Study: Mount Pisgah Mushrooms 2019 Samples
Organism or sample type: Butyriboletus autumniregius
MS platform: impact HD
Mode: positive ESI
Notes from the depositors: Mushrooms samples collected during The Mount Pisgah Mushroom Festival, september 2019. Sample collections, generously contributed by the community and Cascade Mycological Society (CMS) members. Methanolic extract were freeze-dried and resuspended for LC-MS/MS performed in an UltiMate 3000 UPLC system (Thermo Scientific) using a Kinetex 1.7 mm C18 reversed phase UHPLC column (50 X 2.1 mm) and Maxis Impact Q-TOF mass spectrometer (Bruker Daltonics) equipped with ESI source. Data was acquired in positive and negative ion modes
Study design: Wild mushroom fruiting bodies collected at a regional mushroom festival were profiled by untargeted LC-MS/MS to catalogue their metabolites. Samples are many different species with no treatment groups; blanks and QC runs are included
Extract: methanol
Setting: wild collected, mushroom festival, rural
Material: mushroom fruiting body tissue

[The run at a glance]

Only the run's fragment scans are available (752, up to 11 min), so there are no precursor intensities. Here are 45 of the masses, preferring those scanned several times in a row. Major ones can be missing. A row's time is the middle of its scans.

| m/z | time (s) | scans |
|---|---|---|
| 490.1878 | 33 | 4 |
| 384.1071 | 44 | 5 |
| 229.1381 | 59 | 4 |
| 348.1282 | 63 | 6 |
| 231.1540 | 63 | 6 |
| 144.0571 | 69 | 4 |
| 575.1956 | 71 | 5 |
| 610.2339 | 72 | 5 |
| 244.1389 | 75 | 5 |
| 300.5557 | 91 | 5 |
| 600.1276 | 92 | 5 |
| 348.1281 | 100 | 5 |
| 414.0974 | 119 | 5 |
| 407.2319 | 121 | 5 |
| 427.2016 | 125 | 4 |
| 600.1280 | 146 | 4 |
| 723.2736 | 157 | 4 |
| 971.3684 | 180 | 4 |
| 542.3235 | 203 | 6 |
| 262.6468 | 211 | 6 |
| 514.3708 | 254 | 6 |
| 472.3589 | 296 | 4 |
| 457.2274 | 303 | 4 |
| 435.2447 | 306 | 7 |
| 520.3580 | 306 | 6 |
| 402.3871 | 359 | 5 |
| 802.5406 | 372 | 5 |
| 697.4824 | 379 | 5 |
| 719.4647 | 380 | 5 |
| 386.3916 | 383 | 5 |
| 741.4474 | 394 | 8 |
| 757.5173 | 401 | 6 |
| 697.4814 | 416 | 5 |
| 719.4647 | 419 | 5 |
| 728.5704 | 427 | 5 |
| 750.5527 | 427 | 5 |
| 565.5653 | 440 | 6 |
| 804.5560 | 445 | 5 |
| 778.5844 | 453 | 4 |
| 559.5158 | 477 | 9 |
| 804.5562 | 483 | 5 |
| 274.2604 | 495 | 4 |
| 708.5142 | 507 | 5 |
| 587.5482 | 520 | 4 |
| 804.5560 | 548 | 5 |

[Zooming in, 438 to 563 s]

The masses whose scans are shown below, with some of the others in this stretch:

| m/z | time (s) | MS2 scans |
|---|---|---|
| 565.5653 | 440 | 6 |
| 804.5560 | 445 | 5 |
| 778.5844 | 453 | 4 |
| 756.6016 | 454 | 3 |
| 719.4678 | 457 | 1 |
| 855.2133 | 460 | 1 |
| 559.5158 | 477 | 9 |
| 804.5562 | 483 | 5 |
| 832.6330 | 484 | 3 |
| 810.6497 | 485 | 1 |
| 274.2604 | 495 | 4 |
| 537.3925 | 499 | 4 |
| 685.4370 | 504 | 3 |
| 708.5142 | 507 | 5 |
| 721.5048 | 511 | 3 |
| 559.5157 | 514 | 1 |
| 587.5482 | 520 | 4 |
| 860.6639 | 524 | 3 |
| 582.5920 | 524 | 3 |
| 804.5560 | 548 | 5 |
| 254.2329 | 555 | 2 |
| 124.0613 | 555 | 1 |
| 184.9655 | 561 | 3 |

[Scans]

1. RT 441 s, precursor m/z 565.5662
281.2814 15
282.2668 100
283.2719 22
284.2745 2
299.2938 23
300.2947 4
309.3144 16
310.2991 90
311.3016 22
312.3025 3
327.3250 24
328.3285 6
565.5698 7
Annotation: Ranked ion formulas (unconfirmed): C36H73N2O2+ 0.62. If right, neutral C36H72N2O2, [M+H]+. If C36H73N2O2+: assigned ions: 327.3250 C21H43O2+, 309.3144 C21H41O+, 299.2938 C19H39O2+.

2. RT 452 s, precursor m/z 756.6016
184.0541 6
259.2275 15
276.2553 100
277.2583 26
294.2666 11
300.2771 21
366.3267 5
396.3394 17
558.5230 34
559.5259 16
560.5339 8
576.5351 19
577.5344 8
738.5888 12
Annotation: Best ion formula, uncertain: C43H82NO9+. This scan alone may not settle the call.

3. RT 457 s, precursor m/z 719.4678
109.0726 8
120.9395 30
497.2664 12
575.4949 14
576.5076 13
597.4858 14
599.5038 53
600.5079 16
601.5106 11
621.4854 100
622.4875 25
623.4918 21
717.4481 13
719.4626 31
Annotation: Best ion formula, uncertain: C39H69NaO8P+.
Peaks:
- 597.4858: C37H66NaO4+
- 599.5038: C37H68NaO4+
- 621.4854: C39H66NaO4+
- 719.4626: C39H69NaO8P+ precursor

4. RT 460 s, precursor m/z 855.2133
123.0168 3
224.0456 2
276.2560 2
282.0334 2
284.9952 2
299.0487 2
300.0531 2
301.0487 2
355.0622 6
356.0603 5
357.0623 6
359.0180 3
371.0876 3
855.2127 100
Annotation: Best ion formula, uncertain: C42H40NaO18+.
Peaks:
- 282.0334: C10H11NaO8+•
- 355.0622: C13H16NaO10+
- 371.0876: C21H16NaO5+
- 855.2127: C42H40NaO18+ precursor

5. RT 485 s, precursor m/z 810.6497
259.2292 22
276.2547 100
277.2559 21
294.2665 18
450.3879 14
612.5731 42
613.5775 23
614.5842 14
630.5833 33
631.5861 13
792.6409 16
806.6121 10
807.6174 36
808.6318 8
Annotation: Neutral losses: C6H12O6 to 630.5833.

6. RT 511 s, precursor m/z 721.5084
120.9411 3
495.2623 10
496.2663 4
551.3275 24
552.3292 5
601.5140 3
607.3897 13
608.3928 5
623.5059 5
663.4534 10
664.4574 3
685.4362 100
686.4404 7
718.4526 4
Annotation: Best ion formula, uncertain: C44H70N2O4P+. Another ion of the same compound would help confirm this. Some main peaks are unassigned, so the spectrum may be mixed.

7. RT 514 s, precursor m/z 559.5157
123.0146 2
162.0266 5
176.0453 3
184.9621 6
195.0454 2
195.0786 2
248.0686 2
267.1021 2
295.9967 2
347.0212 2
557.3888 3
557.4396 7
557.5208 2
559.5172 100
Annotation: Reads as inorganic or metal-containing ion. This scan alone may not settle the call.

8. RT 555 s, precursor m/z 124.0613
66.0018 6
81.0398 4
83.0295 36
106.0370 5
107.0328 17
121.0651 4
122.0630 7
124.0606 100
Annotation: Best ion formula, uncertain: C3H10NO4+. This scan alone may not settle the call.

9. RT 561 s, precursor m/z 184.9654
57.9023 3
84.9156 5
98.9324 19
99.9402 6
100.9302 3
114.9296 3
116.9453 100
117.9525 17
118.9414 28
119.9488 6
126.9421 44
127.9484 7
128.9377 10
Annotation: Reads as inorganic or metal-containing ion.

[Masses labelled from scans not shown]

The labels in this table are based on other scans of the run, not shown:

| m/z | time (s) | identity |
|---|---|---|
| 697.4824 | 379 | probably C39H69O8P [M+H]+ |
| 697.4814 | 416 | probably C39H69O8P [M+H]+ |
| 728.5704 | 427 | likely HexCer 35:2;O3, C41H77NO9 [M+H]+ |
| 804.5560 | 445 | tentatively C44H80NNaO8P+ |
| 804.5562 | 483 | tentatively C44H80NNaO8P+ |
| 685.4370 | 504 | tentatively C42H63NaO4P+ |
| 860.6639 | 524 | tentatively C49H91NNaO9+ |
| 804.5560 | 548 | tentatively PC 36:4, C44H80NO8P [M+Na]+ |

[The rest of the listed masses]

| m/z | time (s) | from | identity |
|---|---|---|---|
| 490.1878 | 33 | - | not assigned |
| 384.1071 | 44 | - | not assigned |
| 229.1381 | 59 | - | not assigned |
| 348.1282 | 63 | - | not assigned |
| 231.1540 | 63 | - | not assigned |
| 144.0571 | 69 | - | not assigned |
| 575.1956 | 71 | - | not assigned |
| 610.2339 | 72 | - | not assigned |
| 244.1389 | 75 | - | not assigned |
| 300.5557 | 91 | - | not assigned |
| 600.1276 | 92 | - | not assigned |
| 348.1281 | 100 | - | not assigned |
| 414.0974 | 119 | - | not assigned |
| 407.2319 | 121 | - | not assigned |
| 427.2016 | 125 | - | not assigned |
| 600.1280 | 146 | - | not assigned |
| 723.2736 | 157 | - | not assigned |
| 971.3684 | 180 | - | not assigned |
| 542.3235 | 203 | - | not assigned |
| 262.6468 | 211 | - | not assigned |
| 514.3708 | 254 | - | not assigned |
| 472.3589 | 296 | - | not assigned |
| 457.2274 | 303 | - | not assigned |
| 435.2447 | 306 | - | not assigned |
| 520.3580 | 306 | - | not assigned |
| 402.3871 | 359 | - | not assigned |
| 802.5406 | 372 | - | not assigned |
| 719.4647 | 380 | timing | probably [M+Na]+ of the molecule that gives 697.4824 (C39H69O8P) |
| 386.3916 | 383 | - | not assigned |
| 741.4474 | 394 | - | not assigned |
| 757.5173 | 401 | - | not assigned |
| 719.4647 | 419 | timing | probably [M+Na]+ of the molecule that gives 697.4814 (C39H69O8P) |
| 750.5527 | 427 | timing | probably [M+Na]+ of the molecule that gives 728.5704 (likely HexCer 35:2;O3) |
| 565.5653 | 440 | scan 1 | not assigned |
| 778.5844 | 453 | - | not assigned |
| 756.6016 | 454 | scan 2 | tentatively C43H82NO9+ |
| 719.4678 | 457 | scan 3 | tentatively C39H69NaO8P+ |
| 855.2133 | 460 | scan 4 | tentatively C42H40NaO18+ |
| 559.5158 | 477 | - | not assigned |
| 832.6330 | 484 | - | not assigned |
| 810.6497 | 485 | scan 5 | not assigned |
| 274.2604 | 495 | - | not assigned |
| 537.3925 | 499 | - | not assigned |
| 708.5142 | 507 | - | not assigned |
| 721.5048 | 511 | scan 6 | tentatively C44H70N2O4P+ (the spectrum may be mixed) |
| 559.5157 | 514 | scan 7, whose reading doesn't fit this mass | not assigned |
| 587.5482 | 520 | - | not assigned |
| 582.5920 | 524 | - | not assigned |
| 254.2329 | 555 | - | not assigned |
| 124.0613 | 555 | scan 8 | tentatively C3H10NO4+ |
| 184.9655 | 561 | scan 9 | probably an inorganic or metal-containing ion |

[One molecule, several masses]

- At 379 s, 2 masses probably come from one molecule, C39H69O8P: 697.4824 [M+H]+ and 719.4647 [M+Na]+.
- At 416 s, 2 masses probably come from one molecule, C39H69O8P: 697.4814 [M+H]+ and 719.4647 [M+Na]+.
- At 427 s, 2 masses probably come from one molecule, likely HexCer 35:2;O3 (C41H77NO9): 728.5704 [M+H]+ and 750.5527 [M+Na]+.